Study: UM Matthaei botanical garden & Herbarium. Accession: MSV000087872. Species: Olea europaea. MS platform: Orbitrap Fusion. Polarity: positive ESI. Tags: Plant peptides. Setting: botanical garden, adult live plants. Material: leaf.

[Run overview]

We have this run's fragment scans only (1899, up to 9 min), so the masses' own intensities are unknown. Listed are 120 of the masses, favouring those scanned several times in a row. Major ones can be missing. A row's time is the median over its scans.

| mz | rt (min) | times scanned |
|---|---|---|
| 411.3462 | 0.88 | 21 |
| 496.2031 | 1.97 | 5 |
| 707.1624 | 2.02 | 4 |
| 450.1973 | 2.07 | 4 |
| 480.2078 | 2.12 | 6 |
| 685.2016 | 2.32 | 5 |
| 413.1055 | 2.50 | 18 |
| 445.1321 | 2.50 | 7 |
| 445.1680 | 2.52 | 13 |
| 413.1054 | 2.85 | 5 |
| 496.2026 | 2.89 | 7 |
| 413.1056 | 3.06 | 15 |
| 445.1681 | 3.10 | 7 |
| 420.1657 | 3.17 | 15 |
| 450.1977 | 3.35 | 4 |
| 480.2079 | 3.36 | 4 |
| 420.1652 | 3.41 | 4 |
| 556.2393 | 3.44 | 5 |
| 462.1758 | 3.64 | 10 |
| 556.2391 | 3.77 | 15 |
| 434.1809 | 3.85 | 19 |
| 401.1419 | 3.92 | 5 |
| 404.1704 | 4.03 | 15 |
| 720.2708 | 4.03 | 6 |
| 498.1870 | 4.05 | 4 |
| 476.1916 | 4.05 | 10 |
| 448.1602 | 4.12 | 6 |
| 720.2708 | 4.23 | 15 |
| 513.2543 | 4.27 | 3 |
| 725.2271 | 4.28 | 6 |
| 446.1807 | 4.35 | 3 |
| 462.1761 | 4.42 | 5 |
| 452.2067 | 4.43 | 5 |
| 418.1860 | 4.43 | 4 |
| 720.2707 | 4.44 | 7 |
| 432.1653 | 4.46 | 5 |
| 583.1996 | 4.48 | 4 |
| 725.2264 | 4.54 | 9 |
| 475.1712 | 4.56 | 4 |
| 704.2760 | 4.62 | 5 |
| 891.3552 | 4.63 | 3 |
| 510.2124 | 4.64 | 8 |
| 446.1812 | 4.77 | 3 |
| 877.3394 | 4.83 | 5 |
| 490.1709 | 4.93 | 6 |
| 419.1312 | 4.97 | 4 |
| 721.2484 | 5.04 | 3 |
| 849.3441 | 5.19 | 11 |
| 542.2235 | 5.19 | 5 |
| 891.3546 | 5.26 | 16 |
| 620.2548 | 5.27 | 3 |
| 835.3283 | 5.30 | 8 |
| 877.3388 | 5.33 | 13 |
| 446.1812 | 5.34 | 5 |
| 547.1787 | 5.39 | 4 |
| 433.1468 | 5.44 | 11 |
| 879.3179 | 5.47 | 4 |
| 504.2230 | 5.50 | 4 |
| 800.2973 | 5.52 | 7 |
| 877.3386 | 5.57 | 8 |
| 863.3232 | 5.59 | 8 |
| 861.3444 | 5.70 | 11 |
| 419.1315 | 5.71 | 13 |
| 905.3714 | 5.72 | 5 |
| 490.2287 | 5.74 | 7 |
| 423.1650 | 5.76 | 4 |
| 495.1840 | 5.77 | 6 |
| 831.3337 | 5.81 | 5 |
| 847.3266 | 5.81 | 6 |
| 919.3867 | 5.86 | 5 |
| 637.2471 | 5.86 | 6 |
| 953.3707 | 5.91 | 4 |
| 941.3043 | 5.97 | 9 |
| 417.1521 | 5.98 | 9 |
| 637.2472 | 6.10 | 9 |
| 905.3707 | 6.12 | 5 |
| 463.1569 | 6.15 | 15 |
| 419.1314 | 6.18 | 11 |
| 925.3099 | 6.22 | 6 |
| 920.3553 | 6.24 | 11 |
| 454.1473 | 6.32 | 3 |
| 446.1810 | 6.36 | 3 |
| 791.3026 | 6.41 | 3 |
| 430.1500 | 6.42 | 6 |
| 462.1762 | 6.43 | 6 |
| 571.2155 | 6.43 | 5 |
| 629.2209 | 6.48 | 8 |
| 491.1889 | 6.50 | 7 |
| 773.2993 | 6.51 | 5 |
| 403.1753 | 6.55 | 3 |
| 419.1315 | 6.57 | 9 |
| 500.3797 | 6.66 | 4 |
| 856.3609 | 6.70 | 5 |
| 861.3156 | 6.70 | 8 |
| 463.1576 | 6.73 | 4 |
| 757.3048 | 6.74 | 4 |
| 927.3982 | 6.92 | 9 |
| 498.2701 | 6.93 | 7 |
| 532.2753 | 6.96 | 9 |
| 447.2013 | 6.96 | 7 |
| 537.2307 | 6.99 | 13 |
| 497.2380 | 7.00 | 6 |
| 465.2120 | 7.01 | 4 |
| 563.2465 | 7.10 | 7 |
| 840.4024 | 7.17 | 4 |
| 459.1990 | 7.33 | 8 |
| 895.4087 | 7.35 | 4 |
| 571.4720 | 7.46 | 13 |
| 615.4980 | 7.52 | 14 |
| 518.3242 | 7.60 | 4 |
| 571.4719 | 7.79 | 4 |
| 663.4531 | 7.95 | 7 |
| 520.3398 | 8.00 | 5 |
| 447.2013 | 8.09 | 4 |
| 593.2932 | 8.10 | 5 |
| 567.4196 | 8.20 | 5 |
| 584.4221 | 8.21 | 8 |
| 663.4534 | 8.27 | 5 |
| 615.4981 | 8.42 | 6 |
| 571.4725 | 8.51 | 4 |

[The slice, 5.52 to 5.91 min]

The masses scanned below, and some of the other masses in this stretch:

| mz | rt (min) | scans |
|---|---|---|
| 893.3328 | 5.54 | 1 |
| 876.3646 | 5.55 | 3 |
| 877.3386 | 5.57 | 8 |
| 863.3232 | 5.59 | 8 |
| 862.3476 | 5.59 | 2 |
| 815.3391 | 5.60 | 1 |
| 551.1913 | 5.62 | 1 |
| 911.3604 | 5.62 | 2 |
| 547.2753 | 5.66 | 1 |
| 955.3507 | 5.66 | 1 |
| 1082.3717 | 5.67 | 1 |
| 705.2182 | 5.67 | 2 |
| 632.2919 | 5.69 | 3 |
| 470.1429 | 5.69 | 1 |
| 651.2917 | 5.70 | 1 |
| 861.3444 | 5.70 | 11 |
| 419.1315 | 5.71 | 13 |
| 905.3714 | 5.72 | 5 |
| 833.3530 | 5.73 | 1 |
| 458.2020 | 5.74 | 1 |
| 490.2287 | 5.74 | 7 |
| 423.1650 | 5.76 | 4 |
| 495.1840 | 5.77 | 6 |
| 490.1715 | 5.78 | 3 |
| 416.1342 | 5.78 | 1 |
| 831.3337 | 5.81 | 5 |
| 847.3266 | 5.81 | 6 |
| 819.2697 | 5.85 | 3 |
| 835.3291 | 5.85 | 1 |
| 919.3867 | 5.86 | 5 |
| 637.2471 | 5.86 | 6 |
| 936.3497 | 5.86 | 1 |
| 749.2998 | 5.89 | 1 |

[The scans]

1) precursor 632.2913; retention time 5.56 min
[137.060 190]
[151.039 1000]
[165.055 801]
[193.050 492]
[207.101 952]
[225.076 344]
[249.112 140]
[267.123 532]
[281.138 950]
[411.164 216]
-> Likely formula C29H42O14 ([M+NH4]+, ion C29H46NO14+).
Fragment ions:
- 411.164 C20H27O9+
- 281.138 C15H21O5+
- 267.123 C14H19O5+
- 249.112 C14H17O4+
- 225.076 C11H13O5+
- 207.101 C12H15O3+
- 193.050 C10H9O4+
- 165.055 C9H9O3+
- 151.039 C8H7O3+

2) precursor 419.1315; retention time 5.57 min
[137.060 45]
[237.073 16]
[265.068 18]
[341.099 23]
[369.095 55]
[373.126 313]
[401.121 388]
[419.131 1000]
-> Likely formula C19H24O9 ([M+Na]+, ion C19H24NaO9+).
Fragment ions:
- 419.131 precursor
- 401.121 C19H22NaO8+ loss of H2O
- 373.126 C18H22NaO7+ loss of CH2O2
- 341.099 C17H18NaO6+ loss of C2H6O3
- 265.068 C11H14NaO6+
- 237.073 C10H14NaO5+
Structure candidates for C19H24O9 [M+Na]+, most likely first:
- CC=C(C=O)C(CC(=O)OCCc1ccc(O)c(O)c1)C(C(=O)OC)C(O)O (0.45)
- other (0.55)

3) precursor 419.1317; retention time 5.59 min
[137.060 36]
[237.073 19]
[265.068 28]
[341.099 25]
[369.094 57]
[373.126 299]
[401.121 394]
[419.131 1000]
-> Likely formula C19H24O9 ([M+Na]+, ion C19H24NaO9+).
Fragment ions:
- 419.131 precursor
- 401.121 C19H22NaO8+ loss of H2O
- 373.126 C18H22NaO7+ loss of CH2O2
- 341.099 C17H18NaO6+ loss of C2H6O3
- 265.068 C11H14NaO6+
- 237.073 C10H14NaO5+
Structure candidates for C19H24O9 [M+Na]+, most likely first:
- CC=C(C=O)C(CC(=O)OCCc1ccc(O)c(O)c1)C(C(=O)OC)C(O)O (0.45)
- other (0.55)

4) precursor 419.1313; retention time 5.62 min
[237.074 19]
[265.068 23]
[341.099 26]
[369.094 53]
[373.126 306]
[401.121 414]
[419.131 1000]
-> Likely formula C19H24O9 ([M+Na]+, ion C19H24NaO9+).
Fragment ions:
- 419.131 precursor
- 401.121 C19H22NaO8+ loss of H2O
- 373.126 C18H22NaO7+ loss of CH2O2
- 341.099 C17H18NaO6+ loss of C2H6O3
- 265.068 C11H14NaO6+
- 237.074 C10H14NaO5+
Structure candidates for C19H24O9 [M+Na]+, most likely first:
- CC=C(C=O)C(CC(=O)OCCc1ccc(O)c(O)c1)C(C(=O)OC)C(O)O (0.45)
- other (0.55)

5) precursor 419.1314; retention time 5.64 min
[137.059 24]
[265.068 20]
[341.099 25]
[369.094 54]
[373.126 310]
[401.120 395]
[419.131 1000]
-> Likely formula C19H24O9 ([M+Na]+, ion C19H24NaO9+).
Fragment ions:
- 419.131 precursor
- 401.120 C19H22NaO8+ loss of H2O
- 373.126 C18H22NaO7+ loss of CH2O2
- 341.099 C17H18NaO6+ loss of C2H6O3
- 265.068 C11H14NaO6+
Structure candidates for C19H24O9 [M+Na]+, most likely first:
- CC=C(C=O)C(CC(=O)OCCc1ccc(O)c(O)c1)C(C(=O)OC)C(O)O (0.45)
- other (0.55)

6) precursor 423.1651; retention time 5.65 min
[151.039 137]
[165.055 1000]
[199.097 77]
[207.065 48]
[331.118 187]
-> Ion formula C21H27O9+; adduct and structure open. Class: Prenol lipids.
Fragment ions:
- 331.118 C18H19O6+ loss of C3H8O3
- 207.065 C11H11O4+
- 199.097 C10H15O4+
- 165.055 C9H9O3+
- 151.039 C8H7O3+

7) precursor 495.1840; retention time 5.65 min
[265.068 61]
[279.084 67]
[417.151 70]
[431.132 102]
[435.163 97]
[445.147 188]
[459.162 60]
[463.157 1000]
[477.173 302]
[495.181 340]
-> Likely formula C22H32O11 ([M+Na]+, ion C22H32NaO11+).
Fragment ions:
- 495.181 precursor
- 477.173 C22H30NaO10+ loss of H2O
- 463.157 C21H28NaO10+ loss of CH4O
- 435.163 C20H28NaO9+ loss of C2H4O2
- 417.151 C20H26NaO8+ loss of C2H6O3
- 279.084 C12H16NaO6+
- 265.068 C11H14NaO6+

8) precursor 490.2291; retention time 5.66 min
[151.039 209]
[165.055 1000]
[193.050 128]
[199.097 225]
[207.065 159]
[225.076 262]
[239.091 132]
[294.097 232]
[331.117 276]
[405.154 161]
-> Appears at about the same time as scan 7, and the two masses fit one molecule, C22H32O11, as [M+Na]+ there and [M+NH4]+ here. That would make the ion C22H36NO11+.
Fragment ions:
- 405.154 C21H25O8+
- 239.091 C12H15O5+
- 225.076 C11H13O5+
- 207.065 C11H11O4+
- 199.097 C10H15O4+
- 193.050 C10H9O4+
- 165.055 C9H9O3+
- 151.039 C8H7O3+
Structure candidates for C22H32O11 [M+NH4]+, most likely first:
- C=C(C)CCOC(=O)CC1C(C(=O)OC)=COC(OC2OC(CO)C(O)C(O)C2O)C1=CC (0.49)
- other (0.51)

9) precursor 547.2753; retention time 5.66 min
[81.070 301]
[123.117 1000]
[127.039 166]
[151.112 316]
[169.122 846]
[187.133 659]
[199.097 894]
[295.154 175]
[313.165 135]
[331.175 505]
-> Likely formula C26H42O12 ([M+H]+, ion C26H43O12+). Class: Prenol lipids.
Fragment ions:
- 331.175 C16H27O7+
- 313.165 C16H25O6+
- 295.154 C16H23O5+
- 199.097 C10H15O4+
- 187.133 C10H19O3+
- 169.122 C10H17O2+
- 151.112 C10H15O+
- 127.039 C6H7O3+
- 123.117 C9H15+
- 81.070 C6H9+

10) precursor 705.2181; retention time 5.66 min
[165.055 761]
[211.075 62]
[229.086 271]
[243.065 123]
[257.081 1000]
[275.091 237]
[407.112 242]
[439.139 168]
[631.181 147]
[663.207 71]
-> Tentative formulas, best first: C37H37O14+ 0.76. The first would be C37H36O14 as [M+H]+. Assuming C37H37O14+: fragments: 663.207 C35H35O13+, 631.181 C34H31O12+, 439.139 C24H23O8+, 407.112 C23H19O7+, 275.091 C15H15O5+, 257.081 C15H13O4+, 243.065 C14H11O4+, 229.086 C14H13O3+, 211.075 C14H11O2+, 165.055 C9H9O3+.

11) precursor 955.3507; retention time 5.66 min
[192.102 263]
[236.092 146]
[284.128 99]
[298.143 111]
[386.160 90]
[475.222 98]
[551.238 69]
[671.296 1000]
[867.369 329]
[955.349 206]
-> No confident match or formula.

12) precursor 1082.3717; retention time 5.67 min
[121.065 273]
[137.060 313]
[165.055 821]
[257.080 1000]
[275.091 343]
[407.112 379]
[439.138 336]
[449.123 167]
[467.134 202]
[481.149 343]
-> Fragments with one fitting formula: 121.065 C8H9O+.

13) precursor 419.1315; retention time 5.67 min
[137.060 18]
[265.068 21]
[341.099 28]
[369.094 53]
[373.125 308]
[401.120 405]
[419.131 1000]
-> Likely formula C19H24O9 ([M+Na]+, ion C19H24NaO9+).
Fragment ions:
- 419.131 precursor
- 401.120 C19H22NaO8+ loss of H2O
- 373.125 C18H22NaO7+ loss of CH2O2
- 341.099 C17H18NaO6+ loss of C2H6O3
- 265.068 C11H14NaO6+
Structure candidates for C19H24O9 [M+Na]+, most likely first:
- CC=C(C=O)C(CC(=O)OCCc1ccc(O)c(O)c1)C(C(=O)OC)C(O)O (0.45)
- other (0.55)

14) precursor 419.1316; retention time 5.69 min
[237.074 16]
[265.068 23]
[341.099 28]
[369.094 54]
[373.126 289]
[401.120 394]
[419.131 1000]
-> Likely formula C19H24O9 ([M+Na]+, ion C19H24NaO9+).
Fragment ions:
- 419.131 precursor
- 401.120 C19H22NaO8+ loss of H2O
- 373.126 C18H22NaO7+ loss of CH2O2
- 341.099 C17H18NaO6+ loss of C2H6O3
- 265.068 C11H14NaO6+
- 237.074 C10H14NaO5+
Structure candidates for C19H24O9 [M+Na]+, most likely first:
- CC=C(C=O)C(CC(=O)OCCc1ccc(O)c(O)c1)C(C(=O)OC)C(O)O (0.45)
- other (0.55)

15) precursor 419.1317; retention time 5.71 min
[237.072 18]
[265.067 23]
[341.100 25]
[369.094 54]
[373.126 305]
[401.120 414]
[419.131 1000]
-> Likely formula C19H24O9 ([M+Na]+, ion C19H24NaO9+).
Fragment ions:
- 419.131 precursor
- 401.120 C19H22NaO8+ loss of H2O
- 373.126 C18H22NaO7+ loss of CH2O2
- 341.100 C17H18NaO6+ loss of C2H6O3
- 265.067 C11H14NaO6+
Structure candidates for C19H24O9 [M+Na]+, most likely first:
- CC=C(C=O)C(CC(=O)OCCc1ccc(O)c(O)c1)C(C(=O)OC)C(O)O (0.45)
- other (0.55)

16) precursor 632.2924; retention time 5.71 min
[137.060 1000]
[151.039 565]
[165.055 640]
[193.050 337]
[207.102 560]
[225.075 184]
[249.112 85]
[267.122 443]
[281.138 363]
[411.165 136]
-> Likely formula C29H42O14 ([M+NH4]+, ion C29H46NO14+).
Fragment ions:
- 411.165 C20H27O9+
- 281.138 C15H21O5+
- 267.122 C14H19O5+
- 249.112 C14H17O4+
- 225.075 C11H13O5+
- 207.102 C12H15O3+
- 193.050 C10H9O4+
- 165.055 C9H9O3+
- 151.039 C8H7O3+

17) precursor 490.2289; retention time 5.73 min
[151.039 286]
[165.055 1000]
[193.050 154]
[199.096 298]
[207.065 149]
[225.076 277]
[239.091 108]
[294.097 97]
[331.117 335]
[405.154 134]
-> Elutes with scan 7, and the two masses fit one molecule, C22H32O11, as [M+Na]+ there and [M+NH4]+ here. That would make the ion C22H36NO11+.
Fragment ions:
- 405.154 C21H25O8+
- 239.091 C12H15O5+
- 225.076 C11H13O5+
- 207.065 C11H11O4+
- 199.096 C10H15O4+
- 193.050 C10H9O4+
- 165.055 C9H9O3+
- 151.039 C8H7O3+
Structure candidates for C22H32O11 [M+NH4]+, most likely first:
- C=C(C)CCOC(=O)CC1C(C(=O)OC)=COC(OC2OC(CO)C(O)C(O)C2O)C1=CC (0.49)
- other (0.51)

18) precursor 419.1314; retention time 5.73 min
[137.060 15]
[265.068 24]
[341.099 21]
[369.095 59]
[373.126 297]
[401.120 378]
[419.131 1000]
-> Likely formula C19H24O9 ([M+Na]+, ion C19H24NaO9+).
Fragment ions:
- 419.131 precursor
- 401.120 C19H22NaO8+ loss of H2O
- 373.126 C18H22NaO7+ loss of CH2O2
- 341.099 C17H18NaO6+ loss of C2H6O3
- 265.068 C11H14NaO6+
Structure candidates for C19H24O9 [M+Na]+, most likely first:
- CC=C(C=O)C(CC(=O)OCCc1ccc(O)c(O)c1)C(C(=O)OC)C(O)O (0.45)
- other (0.55)

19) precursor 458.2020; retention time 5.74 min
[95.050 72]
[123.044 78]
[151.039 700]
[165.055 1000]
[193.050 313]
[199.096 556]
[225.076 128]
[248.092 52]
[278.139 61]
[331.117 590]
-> Ion formula probably C21H32NO10+. Another ion of the same compound would help confirm this.
Fragment ions:
- 331.117 C18H19O6+
- 278.139 C15H20NO4+
- 248.092 C13H14NO4+
- 225.076 C11H13O5+
- 199.096 C10H15O4+
- 193.050 C10H9O4+
- 165.055 C9H9O3+
- 151.039 C8H7O3+
- 123.044 C7H7O2+
- 95.050 C6H7O+

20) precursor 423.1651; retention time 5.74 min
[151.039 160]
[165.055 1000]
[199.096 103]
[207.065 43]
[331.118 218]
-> Ion formula C21H27O9+; adduct and structure open. Class: Prenol lipids.
Fragment ions:
- 331.118 C18H19O6+ loss of C3H8O3
- 207.065 C11H11O4+
- 199.096 C10H15O4+
- 165.055 C9H9O3+
- 151.039 C8H7O3+

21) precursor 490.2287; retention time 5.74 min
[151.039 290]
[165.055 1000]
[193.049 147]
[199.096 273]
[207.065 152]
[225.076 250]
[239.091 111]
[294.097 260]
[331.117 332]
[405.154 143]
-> Elutes with scan 7, and together they fit one molecule, C22H32O11, as [M+Na]+ there and [M+NH4]+ here. That would make the ion C22H36NO11+.
Fragment ions:
- 405.154 C21H25O8+
- 239.091 C12H15O5+
- 225.076 C11H13O5+
- 207.065 C11H11O4+
- 199.096 C10H15O4+
- 193.049 C10H9O4+
- 165.055 C9H9O3+
- 151.039 C8H7O3+
Structure candidates for C22H32O11 [M+NH4]+, most likely first:
- C=C(C)CCOC(=O)CC1C(C(=O)OC)=COC(OC2OC(CO)C(O)C(O)C2O)C1=CC (0.49)
- other (0.51)

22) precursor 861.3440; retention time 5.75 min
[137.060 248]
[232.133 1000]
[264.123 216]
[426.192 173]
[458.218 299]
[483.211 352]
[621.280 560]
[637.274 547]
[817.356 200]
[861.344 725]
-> Neutral losses: CO2 to 817.356.

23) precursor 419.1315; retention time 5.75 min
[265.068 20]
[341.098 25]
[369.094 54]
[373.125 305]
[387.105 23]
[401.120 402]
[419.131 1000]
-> Likely formula C19H24O9 ([M+Na]+, ion C19H24NaO9+).
Fragment ions:
- 419.131 precursor
- 401.120 C19H22NaO8+ loss of H2O
- 387.105 C18H20NaO8+ loss of CH4O
- 373.125 C18H22NaO7+ loss of CH2O2
- 265.068 C11H14NaO6+
Structure candidates for C19H24O9 [M+Na]+, most likely first:
- CC=C(C=O)C(CC(=O)OCCc1ccc(O)c(O)c1)C(C(=O)OC)C(O)O (0.45)
- other (0.55)

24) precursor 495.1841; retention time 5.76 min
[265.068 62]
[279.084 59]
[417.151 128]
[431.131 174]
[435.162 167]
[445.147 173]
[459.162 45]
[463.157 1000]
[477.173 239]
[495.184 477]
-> Likely formula C22H32O11 ([M+Na]+, ion C22H32NaO11+).
Fragment ions:
- 495.184 precursor
- 477.173 C22H30NaO10+ loss of H2O
- 463.157 C21H28NaO10+ loss of CH4O
- 435.162 C20H28NaO9+ loss of C2H4O2
- 417.151 C20H26NaO8+ loss of C2H6O3
- 279.084 C12H16NaO6+
- 265.068 C11H14NaO6+

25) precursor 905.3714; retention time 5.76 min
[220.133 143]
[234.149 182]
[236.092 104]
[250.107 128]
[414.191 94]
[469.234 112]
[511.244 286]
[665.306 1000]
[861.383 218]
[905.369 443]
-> Neutral losses: CO2 to 861.383.

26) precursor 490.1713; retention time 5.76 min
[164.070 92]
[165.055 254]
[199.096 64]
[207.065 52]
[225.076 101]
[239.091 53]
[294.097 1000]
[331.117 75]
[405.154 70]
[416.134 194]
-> Ion formula probably C24H28NO10+.
Fragment ions:
- 416.134 C21H22NO8+ loss of C3H6O2
- 405.154 C21H25O8+ loss of C3H3NO2
- 331.117 C18H19O6+
- 294.097 C14H16NO6+
- 239.091 C12H15O5+
- 225.076 C11H13O5+
- 207.065 C11H11O4+
- 199.096 C10H15O4+
- 165.055 C9H9O3+
- 164.070 C9H10NO2+

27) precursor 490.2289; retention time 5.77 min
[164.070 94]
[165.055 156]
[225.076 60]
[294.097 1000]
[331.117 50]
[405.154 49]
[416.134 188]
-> Comes out with scan 7, and the two masses fit one molecule, C22H32O11, as [M+Na]+ there and [M+NH4]+ here. The ion is then C22H36NO11+.

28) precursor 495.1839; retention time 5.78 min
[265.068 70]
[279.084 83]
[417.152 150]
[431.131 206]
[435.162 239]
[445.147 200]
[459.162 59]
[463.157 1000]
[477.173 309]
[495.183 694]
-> Likely formula C22H32O11 ([M+Na]+, ion C22H32NaO11+).
Fragment ions:
- 495.183 precursor
- 477.173 C22H30NaO10+ loss of H2O
- 463.157 C21H28NaO10+ loss of CH4O
- 435.162 C20H28NaO9+ loss of C2H4O2
- 417.152 C20H26NaO8+ loss of C2H6O3
- 279.084 C12H16NaO6+
- 265.068 C11H14NaO6+

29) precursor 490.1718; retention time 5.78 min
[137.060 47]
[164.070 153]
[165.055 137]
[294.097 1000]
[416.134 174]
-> Ion formula probably C24H28NO10+.
Fragment ions:
- 416.134 C21H22NO8+ loss of C3H6O2
- 294.097 C14H16NO6+
- 165.055 C9H9O3+
- 164.070 C9H10NO2+

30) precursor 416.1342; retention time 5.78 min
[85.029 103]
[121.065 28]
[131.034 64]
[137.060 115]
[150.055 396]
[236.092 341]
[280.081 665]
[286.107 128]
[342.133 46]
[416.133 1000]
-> The ion is best explained as C21H22NO8+.
Fragment ions:
- 416.133 precursor
- 342.133 C19H20NO5+ loss of C2H2O3
- 286.107 C16H16NO4+
- 280.081 C13H14NO6+
- 236.092 C12H14NO4+
- 150.055 C8H8NO2+
- 131.034 C5H7O4+
- 121.065 C8H9O+
- 85.029 C4H5O2+

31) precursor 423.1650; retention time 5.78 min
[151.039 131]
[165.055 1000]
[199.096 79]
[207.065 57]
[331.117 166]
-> Ion formula C21H27O9+; adduct and structure open. Class: Prenol lipids.
Fragment ions:
- 331.117 C18H19O6+ loss of C3H8O3
- 207.065 C11H11O4+
- 199.096 C10H15O4+
- 165.055 C9H9O3+
- 151.039 C8H7O3+

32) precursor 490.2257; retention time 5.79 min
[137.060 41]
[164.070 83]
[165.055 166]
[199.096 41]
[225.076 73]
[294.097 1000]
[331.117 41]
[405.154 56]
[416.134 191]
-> Elutes with scan 7, and together they fit one molecule, C22H32O11, as [M+Na]+ there and [M+NH4]+ here. Without that clue: Tentative formulas, best first: C26H36NO6S+ 0.75. Assuming C26H36NO6S+: fragments: 331.117 C18H19O6+, 294.097 C14H16NO6+, 225.076 C11H13O5+, 199.096 C10H15O4+, 165.055 C9H9O3+, 164.070 C9H10NO2+.

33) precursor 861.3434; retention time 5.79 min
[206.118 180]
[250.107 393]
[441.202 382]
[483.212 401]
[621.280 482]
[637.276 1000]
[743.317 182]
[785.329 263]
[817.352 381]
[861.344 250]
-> Neutral losses: CO2 to 817.352.

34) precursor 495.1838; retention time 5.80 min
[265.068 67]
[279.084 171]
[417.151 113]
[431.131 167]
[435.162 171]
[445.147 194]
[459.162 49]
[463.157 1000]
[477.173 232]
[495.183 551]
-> Likely formula C22H32O11 ([M+Na]+, ion C22H32NaO11+).
Fragment ions:
- 495.183 precursor
- 477.173 C22H30NaO10+ loss of H2O
- 463.157 C21H28NaO10+ loss of CH4O
- 435.162 C20H28NaO9+ loss of C2H4O2
- 417.151 C20H26NaO8+ loss of C2H6O3
- 279.084 C12H16NaO6+
- 265.068 C11H14NaO6+

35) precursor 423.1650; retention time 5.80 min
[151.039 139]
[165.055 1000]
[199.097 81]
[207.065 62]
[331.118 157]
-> Ion formula C21H27O9+; adduct and structure open. Class: Prenol lipids.
Fragment ions:
- 331.118 C18H19O6+ loss of C3H8O3
- 207.065 C11H11O4+
- 199.097 C10H15O4+
- 165.055 C9H9O3+
- 151.039 C8H7O3+

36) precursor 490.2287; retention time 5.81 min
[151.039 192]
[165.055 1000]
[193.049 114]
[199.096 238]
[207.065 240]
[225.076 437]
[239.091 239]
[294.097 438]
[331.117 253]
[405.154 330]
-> Comes out with scan 7, and the two masses fit one molecule, C22H32O11, as [M+Na]+ there and [M+NH4]+ here. So this ion is probably C22H36NO11+.
Fragment ions:
- 405.154 C21H25O8+
- 239.091 C12H15O5+
- 225.076 C11H13O5+
- 207.065 C11H11O4+
- 199.096 C10H15O4+
- 193.049 C10H9O4+
- 165.055 C9H9O3+
- 151.039 C8H7O3+
Structure candidates for C22H32O11 [M+NH4]+, most likely first:
- C=C(C)CCOC(=O)CC1C(C(=O)OC)=COC(OC2OC(CO)C(O)C(O)C2O)C1=CC (0.49)
- other (0.51)

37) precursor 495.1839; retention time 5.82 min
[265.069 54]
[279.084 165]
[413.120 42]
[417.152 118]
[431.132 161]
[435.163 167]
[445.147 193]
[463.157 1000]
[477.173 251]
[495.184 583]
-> Likely formula C22H32O11 ([M+Na]+, ion C22H32NaO11+).
Fragment ions:
- 495.184 precursor
- 477.173 C22H30NaO10+ loss of H2O
- 463.157 C21H28NaO10+ loss of CH4O
- 435.163 C20H28NaO9+ loss of C2H4O2
- 417.152 C20H26NaO8+ loss of C2H6O3
- 279.084 C12H16NaO6+
- 265.069 C11H14NaO6+

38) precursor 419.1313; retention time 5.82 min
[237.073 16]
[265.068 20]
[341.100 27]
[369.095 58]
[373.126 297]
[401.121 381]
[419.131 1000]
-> Likely formula C19H24O9 ([M+Na]+, ion C19H24NaO9+).
Fragment ions:
- 419.131 precursor
- 401.121 C19H22NaO8+ loss of H2O
- 373.126 C18H22NaO7+ loss of CH2O2
- 341.100 C17H18NaO6+ loss of C2H6O3
- 265.068 C11H14NaO6+
- 237.073 C10H14NaO5+
Structure candidates for C19H24O9 [M+Na]+, most likely first:
- CC=C(C=O)C(CC(=O)OCCc1ccc(O)c(O)c1)C(C(=O)OC)C(O)O (0.45)
- other (0.55)

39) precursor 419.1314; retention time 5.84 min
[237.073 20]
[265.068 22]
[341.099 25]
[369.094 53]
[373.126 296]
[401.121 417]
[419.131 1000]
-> Likely formula C19H24O9 ([M+Na]+, ion C19H24NaO9+).
Fragment ions:
- 419.131 precursor
- 401.121 C19H22NaO8+ loss of H2O
- 373.126 C18H22NaO7+ loss of CH2O2
- 341.099 C17H18NaO6+ loss of C2H6O3
- 265.068 C11H14NaO6+
- 237.073 C10H14NaO5+
Structure candidates for C19H24O9 [M+Na]+, most likely first:
- CC=C(C=O)C(CC(=O)OCCc1ccc(O)c(O)c1)C(C(=O)OC)C(O)O (0.45)
- other (0.55)

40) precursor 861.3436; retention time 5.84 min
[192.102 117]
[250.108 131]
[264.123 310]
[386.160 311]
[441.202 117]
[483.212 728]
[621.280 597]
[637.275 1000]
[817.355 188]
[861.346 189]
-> Neutral losses: CO2 to 817.355.

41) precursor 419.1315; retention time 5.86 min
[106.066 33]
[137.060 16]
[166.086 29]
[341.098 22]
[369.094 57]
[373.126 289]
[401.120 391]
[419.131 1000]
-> Likely formula C19H24O9 ([M+Na]+, ion C19H24NaO9+).
Fragment ions:
- 419.131 precursor
- 401.120 C19H22NaO8+ loss of H2O
- 373.126 C18H22NaO7+ loss of CH2O2
Structure candidates for C19H24O9 [M+Na]+, most likely first:
- CC=C(C=O)C(CC(=O)OCCc1ccc(O)c(O)c1)C(C(=O)OC)C(O)O (0.45)
- other (0.55)

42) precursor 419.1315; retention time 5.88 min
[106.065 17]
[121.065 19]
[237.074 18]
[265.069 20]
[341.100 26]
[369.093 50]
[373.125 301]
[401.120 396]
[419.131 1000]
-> Likely formula C19H24O9 ([M+Na]+, ion C19H24NaO9+).
Fragment ions:
- 419.131 precursor
- 401.120 C19H22NaO8+ loss of H2O
- 373.125 C18H22NaO7+ loss of CH2O2
- 341.100 C17H18NaO6+ loss of C2H6O3
- 265.069 C11H14NaO6+
- 237.074 C10H14NaO5+
- 121.065 C8H9O+
Structure candidates for C19H24O9 [M+Na]+, most likely first:
- CC=C(C=O)C(CC(=O)OCCc1ccc(O)c(O)c1)C(C(=O)OC)C(O)O (0.45)
- other (0.55)

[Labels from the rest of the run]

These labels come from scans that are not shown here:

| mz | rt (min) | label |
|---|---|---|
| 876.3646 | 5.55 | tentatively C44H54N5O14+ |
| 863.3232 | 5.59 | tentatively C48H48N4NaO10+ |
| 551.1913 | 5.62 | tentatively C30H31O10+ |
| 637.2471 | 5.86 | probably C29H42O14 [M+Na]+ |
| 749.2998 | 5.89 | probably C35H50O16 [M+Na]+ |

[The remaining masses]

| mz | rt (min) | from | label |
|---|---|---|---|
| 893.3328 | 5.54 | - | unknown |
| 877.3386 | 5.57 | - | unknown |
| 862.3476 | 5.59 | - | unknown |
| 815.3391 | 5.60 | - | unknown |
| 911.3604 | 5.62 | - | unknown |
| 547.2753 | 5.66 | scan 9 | probably C26H42O12 [M+H]+ |
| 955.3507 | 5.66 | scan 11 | unknown |
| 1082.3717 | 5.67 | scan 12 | unknown |
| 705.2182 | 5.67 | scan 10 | unknown |
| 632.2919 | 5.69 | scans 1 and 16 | probably C29H42O14 [M+NH4]+ |
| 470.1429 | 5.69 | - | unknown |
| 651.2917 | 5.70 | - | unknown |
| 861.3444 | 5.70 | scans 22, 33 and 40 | unknown |
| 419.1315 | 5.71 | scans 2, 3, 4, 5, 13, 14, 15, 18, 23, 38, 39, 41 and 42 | probably C19H24O9 [M+Na]+ |
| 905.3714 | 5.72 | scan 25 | unknown |
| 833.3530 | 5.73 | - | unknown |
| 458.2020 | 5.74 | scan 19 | tentatively C21H32NO10+ |
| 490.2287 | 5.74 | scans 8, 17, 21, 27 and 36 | probably C22H32O11 [M+NH4]+ |
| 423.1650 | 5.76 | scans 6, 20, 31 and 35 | C21H27O9+ |
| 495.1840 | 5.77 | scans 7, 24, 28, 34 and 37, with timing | probably [M+Na]+ of the molecule that gives 490.2287 (C22H32O11) |
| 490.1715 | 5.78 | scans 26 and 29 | tentatively C24H28NO10+ |
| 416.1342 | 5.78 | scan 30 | C21H22NO8+ |
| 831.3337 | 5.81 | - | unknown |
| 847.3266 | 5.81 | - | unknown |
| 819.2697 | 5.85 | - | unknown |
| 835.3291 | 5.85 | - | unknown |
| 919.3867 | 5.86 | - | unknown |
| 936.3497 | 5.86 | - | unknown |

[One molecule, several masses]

- At 5.74 min, 2 masses probably come from one molecule, C22H32O11: 490.2287 [M+NH4]+ and 495.1840 [M+Na]+.